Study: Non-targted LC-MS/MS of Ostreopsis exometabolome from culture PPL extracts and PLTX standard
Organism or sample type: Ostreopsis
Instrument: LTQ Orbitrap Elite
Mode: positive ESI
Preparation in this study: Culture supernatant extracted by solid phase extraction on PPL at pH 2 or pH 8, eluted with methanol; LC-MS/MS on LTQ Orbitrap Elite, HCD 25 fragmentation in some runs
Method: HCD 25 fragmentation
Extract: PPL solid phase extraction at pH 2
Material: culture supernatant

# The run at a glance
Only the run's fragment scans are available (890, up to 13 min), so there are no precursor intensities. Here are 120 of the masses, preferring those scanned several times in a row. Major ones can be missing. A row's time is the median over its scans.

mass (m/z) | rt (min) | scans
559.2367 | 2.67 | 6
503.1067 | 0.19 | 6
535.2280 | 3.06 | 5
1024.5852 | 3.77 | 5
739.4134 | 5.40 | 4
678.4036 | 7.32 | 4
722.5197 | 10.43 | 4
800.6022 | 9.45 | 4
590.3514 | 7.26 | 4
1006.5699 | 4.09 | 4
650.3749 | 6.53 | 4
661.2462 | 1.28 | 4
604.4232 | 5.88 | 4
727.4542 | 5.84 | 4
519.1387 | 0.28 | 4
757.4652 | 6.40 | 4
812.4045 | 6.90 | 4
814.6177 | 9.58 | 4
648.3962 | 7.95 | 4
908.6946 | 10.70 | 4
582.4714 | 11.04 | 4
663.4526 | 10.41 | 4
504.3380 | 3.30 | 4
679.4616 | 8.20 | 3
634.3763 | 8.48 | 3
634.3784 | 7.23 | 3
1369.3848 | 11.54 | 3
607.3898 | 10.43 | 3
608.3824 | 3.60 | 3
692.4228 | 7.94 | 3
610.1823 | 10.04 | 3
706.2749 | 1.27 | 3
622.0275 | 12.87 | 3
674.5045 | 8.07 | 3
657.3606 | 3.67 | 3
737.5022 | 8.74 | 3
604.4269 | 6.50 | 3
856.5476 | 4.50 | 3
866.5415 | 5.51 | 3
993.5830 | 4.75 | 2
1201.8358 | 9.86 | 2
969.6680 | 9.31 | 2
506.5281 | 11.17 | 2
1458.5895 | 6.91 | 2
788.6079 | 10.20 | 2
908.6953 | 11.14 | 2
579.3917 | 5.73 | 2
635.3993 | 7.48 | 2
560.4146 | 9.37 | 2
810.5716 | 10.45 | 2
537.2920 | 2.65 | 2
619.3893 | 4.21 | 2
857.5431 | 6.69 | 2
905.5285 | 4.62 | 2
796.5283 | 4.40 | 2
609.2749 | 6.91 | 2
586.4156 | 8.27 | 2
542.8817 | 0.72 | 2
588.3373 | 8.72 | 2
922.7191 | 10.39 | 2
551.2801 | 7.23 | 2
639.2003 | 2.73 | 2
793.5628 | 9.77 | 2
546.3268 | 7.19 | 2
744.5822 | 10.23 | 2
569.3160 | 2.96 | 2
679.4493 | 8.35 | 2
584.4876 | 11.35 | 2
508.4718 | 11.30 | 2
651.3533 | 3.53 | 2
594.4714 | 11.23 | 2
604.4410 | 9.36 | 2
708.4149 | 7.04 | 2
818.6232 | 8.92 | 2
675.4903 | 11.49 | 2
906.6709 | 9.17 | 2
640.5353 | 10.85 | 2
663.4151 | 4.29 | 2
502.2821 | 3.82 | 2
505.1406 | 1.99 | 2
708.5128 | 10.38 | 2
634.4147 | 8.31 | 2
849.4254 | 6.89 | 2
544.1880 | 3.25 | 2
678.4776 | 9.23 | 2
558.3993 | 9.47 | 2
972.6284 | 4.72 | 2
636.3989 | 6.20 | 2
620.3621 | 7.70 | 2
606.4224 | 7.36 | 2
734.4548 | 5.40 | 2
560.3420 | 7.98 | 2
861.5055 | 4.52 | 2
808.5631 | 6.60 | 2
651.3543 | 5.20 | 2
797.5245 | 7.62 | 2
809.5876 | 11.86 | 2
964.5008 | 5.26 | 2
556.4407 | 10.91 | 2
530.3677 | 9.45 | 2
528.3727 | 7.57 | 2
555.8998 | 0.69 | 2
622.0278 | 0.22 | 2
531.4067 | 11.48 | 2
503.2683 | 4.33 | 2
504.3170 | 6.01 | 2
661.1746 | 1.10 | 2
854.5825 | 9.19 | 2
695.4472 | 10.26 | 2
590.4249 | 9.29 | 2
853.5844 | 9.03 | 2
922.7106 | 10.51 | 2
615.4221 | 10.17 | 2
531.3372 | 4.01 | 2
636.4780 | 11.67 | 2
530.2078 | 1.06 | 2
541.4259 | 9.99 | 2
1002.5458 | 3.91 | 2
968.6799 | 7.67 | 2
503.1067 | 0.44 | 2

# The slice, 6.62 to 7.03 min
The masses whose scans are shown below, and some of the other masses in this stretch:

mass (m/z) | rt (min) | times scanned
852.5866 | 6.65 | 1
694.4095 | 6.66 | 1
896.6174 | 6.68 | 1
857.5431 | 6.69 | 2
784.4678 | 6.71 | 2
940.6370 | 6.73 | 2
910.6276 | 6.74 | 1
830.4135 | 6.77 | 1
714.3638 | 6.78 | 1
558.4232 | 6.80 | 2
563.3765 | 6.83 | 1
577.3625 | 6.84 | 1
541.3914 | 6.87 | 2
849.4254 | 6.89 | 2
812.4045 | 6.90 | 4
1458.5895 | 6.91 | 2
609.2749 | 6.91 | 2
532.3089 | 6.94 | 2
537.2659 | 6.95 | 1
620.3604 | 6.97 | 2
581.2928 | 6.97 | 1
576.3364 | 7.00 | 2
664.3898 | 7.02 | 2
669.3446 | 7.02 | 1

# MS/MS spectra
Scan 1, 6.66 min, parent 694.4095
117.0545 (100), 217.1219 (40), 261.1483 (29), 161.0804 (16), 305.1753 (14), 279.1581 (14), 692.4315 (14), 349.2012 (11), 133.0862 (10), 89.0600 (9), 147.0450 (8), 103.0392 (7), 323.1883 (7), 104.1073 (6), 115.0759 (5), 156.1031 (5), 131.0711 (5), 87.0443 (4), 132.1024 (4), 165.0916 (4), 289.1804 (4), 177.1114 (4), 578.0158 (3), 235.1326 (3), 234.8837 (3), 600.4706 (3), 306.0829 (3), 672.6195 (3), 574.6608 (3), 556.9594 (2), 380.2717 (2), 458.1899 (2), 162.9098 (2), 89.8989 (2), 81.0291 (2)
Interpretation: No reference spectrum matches. Candidate ion formulas, none certain: C36H60N3O8S+ 0.13. By mass alone: 117.0545 C5H9O3+, 115.0759 C6H11O2+, 104.1073 C5H14NO+, 103.0392 C4H7O3+, 89.0600 C4H9O2+.

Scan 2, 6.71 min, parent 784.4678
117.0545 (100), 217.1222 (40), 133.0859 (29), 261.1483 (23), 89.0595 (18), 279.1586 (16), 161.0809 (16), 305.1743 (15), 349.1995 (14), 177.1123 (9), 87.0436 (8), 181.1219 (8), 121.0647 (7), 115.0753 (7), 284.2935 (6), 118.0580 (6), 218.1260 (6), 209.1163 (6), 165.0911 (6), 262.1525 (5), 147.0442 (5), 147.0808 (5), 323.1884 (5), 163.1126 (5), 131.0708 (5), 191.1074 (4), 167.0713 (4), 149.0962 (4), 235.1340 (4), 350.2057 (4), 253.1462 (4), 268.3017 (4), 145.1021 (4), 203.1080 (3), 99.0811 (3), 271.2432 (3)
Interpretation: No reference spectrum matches. Formula: undetermined. By mass alone: 121.0647 C8H9O+, 117.0545 C5H9O3+, 115.0753 C6H11O2+, 89.0595 C4H9O2+, 87.0436 C4H7O2+.

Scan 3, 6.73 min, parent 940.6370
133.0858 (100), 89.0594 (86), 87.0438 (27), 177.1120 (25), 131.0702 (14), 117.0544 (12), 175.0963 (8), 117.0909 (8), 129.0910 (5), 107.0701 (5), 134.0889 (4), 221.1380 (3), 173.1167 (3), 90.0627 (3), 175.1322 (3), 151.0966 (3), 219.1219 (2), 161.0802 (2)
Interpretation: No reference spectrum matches. Formula: undetermined. By mass alone: 131.0702 C6H11O3+, 129.0910 C7H13O2+, 117.0909 C6H13O2+, 117.0544 C5H9O3+, 89.0594 C4H9O2+, 87.0438 C4H7O2+.

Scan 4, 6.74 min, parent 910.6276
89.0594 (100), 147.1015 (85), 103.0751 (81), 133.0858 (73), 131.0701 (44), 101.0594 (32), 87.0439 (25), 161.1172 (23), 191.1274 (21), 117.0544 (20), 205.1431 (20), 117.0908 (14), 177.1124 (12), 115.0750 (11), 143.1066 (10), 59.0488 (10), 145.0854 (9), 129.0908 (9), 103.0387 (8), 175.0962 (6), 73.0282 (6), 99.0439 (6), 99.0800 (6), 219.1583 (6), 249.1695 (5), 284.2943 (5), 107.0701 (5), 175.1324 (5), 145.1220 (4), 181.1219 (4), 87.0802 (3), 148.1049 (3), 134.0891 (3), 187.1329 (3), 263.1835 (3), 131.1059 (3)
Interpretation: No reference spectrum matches. Formula: undetermined. By mass alone: 161.1172 C8H17O3+, 147.1015 C7H15O3+, 143.1066 C8H15O2+, 131.0701 C6H11O3+, 129.0908 C7H13O2+, 117.0908 C6H13O2+, 117.0544 C5H9O3+, 107.0701 C4H11O3+, 103.0387 C4H7O3+, 99.0439 C5H7O2+, 89.0594 C4H9O2+, 87.0439 C4H7O2+, 73.0282 C3H5O2+, 59.0488 C3H7O+.

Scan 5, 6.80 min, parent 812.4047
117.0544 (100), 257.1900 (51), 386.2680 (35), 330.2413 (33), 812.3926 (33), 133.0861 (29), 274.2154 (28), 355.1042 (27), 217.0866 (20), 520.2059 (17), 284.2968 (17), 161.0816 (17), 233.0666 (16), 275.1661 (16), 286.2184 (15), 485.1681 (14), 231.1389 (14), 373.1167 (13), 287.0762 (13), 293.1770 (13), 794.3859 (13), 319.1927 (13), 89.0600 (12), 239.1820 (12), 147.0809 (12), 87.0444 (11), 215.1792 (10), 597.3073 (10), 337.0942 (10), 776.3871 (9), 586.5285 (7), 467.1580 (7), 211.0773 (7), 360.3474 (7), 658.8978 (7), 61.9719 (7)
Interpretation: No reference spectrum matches. Formula: undetermined. By mass alone: 117.0544 C5H9O3+, 89.0600 C4H9O2+, 87.0444 C4H7O2+.

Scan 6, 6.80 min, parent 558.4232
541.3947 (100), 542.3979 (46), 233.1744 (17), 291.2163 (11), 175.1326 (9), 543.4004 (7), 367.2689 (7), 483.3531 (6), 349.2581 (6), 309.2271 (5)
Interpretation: Tentatively PPG (9), CC(O)COC(C)COC(C)COC(C)COC(C)COC(C)COC(C)COC(C)COC(C)CO or a related isomer (C27H56O10, [M+NH4]+).
Structure candidates for C27H56O10 [M+NH4]+, most likely first:
17% PPG (9), CC(O)COC(C)COC(C)COC(C)COC(C)COC(C)COC(C)COC(C)COC(C)CO
83% something else
Annotated peaks:
541.3947 C27H57O10+ loss of NH3
483.3531 C24H51O9+ loss of C3H9NO
367.2689 C18H39O7+
309.2271 C15H33O6+
291.2163 C15H31O5+
233.1744 C12H25O4+
175.1326 C9H19O3+

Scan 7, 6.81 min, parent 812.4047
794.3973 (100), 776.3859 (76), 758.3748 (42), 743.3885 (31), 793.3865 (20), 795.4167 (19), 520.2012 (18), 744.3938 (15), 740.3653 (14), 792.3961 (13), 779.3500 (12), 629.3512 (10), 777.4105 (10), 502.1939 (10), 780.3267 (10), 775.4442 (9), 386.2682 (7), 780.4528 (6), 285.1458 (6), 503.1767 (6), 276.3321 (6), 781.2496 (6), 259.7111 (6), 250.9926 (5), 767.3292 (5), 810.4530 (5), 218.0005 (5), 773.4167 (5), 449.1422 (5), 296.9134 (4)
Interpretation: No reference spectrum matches. Formula: undetermined. Neutral losses: HF to 792.3961, 3 H2O to 758.3748.

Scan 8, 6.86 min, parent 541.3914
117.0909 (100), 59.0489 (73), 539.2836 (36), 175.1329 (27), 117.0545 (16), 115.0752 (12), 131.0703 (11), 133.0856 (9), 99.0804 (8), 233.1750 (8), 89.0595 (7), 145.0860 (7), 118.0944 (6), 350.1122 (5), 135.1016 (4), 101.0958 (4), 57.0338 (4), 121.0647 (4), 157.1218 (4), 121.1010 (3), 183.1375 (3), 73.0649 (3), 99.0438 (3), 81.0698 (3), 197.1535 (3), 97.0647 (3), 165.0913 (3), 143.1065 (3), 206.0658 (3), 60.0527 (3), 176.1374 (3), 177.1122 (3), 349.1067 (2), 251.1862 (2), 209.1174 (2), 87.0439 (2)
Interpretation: Ion formula C27H57O10+; adduct and structure open. Likely class: Organooxygen compounds.
Annotated peaks:
233.1750 C12H25O4+
175.1329 C9H19O3+
145.0860 C7H13O3+
135.1016 C6H15O3+
131.0703 C6H11O3+
117.0909 C6H13O2+
117.0545 C5H9O3+
115.0752 C6H11O2+
99.0804 C6H11O+
89.0595 C4H9O2+
59.0489 C3H7O+

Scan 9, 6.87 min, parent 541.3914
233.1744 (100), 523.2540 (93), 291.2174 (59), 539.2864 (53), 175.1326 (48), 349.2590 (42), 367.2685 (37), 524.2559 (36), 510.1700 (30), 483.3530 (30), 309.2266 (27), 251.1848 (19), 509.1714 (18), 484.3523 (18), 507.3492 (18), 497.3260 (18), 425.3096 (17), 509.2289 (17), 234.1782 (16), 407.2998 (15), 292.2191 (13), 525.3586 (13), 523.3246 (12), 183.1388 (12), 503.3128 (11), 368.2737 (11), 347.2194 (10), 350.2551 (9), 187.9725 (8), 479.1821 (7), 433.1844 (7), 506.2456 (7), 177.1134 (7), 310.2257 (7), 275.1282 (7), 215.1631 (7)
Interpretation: Ion formula C27H57O10+; adduct and structure open. This scan alone may not settle the call.

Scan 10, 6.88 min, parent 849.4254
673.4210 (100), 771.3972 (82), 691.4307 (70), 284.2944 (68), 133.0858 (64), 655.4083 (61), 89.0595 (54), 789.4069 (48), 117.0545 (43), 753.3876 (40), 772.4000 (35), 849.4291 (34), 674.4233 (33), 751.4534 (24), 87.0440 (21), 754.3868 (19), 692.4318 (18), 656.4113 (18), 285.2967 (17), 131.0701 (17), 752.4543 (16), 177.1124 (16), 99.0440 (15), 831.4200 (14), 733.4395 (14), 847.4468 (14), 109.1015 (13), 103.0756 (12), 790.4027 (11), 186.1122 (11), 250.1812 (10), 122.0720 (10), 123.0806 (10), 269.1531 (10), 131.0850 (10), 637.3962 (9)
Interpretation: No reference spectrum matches. Formula: undetermined. By mass alone: 131.0850 C10H11+, 131.0701 C6H11O3+, 123.0806 C8H11O+, 117.0545 C5H9O3+, 109.1015 C8H13+, 103.0756 C5H11O2+, 99.0440 C5H7O2+, 89.0595 C4H9O2+, 87.0440 C4H7O2+.

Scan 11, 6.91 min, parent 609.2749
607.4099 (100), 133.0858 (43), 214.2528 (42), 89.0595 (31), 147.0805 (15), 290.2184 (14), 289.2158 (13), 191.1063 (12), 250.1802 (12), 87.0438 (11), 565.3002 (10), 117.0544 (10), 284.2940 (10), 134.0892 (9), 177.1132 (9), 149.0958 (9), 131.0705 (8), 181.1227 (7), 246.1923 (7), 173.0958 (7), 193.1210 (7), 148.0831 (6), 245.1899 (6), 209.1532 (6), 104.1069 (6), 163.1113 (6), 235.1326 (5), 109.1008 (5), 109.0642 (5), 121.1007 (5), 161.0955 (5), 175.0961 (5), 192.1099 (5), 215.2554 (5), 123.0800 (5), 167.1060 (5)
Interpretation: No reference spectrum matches. Formula: undetermined. By mass alone: 149.0958 C10H13O+, 131.0705 C6H11O3+, 121.1007 C9H13+, 117.0544 C5H9O3+, 109.1008 C8H13+, 104.1069 C5H14NO+, 89.0595 C4H9O2+, 87.0438 C4H7O2+.

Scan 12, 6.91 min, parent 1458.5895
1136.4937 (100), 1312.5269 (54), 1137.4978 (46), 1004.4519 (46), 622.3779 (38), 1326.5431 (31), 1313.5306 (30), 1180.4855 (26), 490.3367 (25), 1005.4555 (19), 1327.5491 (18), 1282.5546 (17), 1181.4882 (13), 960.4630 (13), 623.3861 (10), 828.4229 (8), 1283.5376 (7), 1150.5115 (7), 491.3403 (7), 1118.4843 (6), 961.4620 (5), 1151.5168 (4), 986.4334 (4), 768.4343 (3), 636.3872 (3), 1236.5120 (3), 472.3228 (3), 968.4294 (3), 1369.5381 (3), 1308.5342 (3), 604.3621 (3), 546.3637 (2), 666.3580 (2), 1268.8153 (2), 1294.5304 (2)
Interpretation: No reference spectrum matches. Formula: undetermined. Neutral losses: C5H8O4 to 1326.5431, C6H10O4 to 1312.5269, C6H8O6 to 1282.5546.

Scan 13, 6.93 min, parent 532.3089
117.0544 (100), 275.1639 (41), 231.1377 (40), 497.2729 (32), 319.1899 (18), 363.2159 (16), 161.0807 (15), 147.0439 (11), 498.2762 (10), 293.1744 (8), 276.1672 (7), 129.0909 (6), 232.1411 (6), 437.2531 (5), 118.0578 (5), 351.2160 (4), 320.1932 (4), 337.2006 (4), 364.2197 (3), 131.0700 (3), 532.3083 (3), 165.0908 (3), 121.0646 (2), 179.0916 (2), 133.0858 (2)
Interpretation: C26H46NO10+; most likely C26H42O10 as [M+NH4]+. No structure assigned.
Annotated peaks:
532.3083 C26H46NO10+ precursor
497.2729 C26H41O9+ loss of H2O + NH3
437.2531 C24H37O7+
351.2160 C20H31O5+
293.1744 C17H25O4+
275.1639 C17H23O3+
231.1377 C15H19O2+
161.0807 C7H13O4+
147.0439 C9H7O2+
129.0909 C7H13O2+
117.0544 C5H9O3+

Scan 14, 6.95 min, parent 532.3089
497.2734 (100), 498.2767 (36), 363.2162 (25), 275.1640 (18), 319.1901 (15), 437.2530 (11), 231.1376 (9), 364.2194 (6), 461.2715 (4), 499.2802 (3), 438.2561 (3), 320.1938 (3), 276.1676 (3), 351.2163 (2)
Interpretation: C26H46NO10+; most likely C26H42O10 as [M+NH4]+. No structure assigned. This scan alone may not settle the call.
Annotated peaks:
497.2734 C26H41O9+ loss of H2O + NH3
437.2530 C24H37O7+
275.1640 C17H23O3+
231.1376 C15H19O2+

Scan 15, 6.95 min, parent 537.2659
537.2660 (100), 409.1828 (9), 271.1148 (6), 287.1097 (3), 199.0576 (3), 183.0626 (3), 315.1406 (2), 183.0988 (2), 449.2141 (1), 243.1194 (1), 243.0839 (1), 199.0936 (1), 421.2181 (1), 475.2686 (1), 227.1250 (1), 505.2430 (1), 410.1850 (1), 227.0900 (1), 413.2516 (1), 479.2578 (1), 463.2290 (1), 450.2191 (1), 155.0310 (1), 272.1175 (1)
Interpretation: Elutes with scan 13, and together they fit one molecule, C26H42O10, as [M+NH4]+ there and [M+Na]+ here. The ion is then C26H42NaO10+.
Annotated peaks:
537.2660 C26H42NaO10+ precursor
463.2290 C23H36NaO8+ loss of C3H6O2
421.2181 C21H34NaO7+
409.1828 C19H30NaO8+
315.1406 C13H24NaO7+
287.1097 C11H20NaO7+
271.1148 C11H20NaO6+
243.1194 C10H20NaO5+
243.0839 C9H16NaO6+
227.1250 C10H20NaO4+
227.0900 C11H15O5+
199.0936 C8H16NaO4+
199.0576 C7H12NaO5+
183.0988 C8H16NaO3+
183.0626 C7H12NaO4+
155.0310 C5H8NaO4+

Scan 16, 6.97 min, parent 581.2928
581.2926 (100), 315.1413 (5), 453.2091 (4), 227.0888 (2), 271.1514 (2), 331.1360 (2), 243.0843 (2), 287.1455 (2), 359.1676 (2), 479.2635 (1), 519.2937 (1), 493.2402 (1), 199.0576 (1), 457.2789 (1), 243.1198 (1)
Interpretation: Best ion formula, uncertain: C28H46NaO11+.
Annotated peaks:
581.2926 C28H46NaO11+ precursor
519.2937 C27H44NaO8+ loss of CH2O3
479.2635 C26H39O8+
457.2789 C24H41O8+
331.1360 C13H24NaO8+
315.1413 C13H24NaO7+
287.1455 C12H24NaO6+
271.1514 C12H24NaO5+
243.1198 C10H20NaO5+
243.0843 C9H16NaO6+
227.0888 C9H16NaO5+
199.0576 C7H12NaO5+

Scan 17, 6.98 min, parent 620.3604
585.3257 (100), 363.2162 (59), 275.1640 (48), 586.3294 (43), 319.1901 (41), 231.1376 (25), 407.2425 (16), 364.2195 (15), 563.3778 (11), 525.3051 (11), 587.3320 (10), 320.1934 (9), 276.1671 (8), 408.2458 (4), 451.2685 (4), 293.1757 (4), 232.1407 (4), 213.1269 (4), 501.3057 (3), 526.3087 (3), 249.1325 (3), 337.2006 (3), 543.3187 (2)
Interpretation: C30H54NO12+; most likely C30H50O12 as [M+NH4]+. No structure assigned. This scan alone may not settle the call.
Annotated peaks:
585.3257 C30H49O11+ loss of H2O + NH3
525.3051 C28H45O9+
319.1901 C19H27O4+
275.1640 C17H23O3+
231.1376 C15H19O2+

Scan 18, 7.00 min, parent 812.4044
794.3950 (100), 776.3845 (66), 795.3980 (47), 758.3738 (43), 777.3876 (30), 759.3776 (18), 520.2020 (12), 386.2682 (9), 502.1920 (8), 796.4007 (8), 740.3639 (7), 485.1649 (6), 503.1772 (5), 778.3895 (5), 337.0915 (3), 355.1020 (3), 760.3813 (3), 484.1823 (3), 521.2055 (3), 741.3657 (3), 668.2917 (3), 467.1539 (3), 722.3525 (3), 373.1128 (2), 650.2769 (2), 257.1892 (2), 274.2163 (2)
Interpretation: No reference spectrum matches. Formula: undetermined. Neutral losses: H2O to 794.3950, 2 H2O to 776.3845, 3 H2O to 758.3738.

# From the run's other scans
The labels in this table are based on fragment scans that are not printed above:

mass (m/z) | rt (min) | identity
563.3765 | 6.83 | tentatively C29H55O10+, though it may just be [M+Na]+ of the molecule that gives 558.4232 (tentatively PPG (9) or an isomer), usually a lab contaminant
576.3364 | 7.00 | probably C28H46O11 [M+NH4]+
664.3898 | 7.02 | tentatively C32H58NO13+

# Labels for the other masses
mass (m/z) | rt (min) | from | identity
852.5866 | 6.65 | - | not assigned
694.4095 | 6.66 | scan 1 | not assigned
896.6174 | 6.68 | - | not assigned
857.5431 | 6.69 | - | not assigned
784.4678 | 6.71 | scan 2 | not assigned
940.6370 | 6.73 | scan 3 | not assigned
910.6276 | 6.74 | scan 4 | not assigned
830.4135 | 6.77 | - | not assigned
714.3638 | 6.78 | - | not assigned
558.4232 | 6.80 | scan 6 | tentatively PPG (9) or an isomer, C27H56O10 [M+NH4]+, usually a lab contaminant
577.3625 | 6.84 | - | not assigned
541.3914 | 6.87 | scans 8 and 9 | C27H57O10+
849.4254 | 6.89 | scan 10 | not assigned
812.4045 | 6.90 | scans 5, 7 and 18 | not assigned
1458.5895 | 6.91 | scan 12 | not assigned
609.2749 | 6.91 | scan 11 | not assigned
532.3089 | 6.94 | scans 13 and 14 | probably C26H42O10 [M+NH4]+
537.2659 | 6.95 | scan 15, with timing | probably [M+Na]+ of the molecule that gives 532.3089 (C26H42O10)
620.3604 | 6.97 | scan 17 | probably C30H50O12 [M+NH4]+
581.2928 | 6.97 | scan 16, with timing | probably [M+Na]+ of the molecule that gives 576.3364 (C28H46O11)
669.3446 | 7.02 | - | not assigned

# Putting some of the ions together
- At 6.94 min, 2 masses probably come from one molecule, C26H42O10: 532.3089 [M+NH4]+ and 537.2659 [M+Na]+.
- At 7.00 min, 2 masses probably come from one molecule, C28H46O11: 576.3364 [M+NH4]+ and 581.2928 [M+Na]+.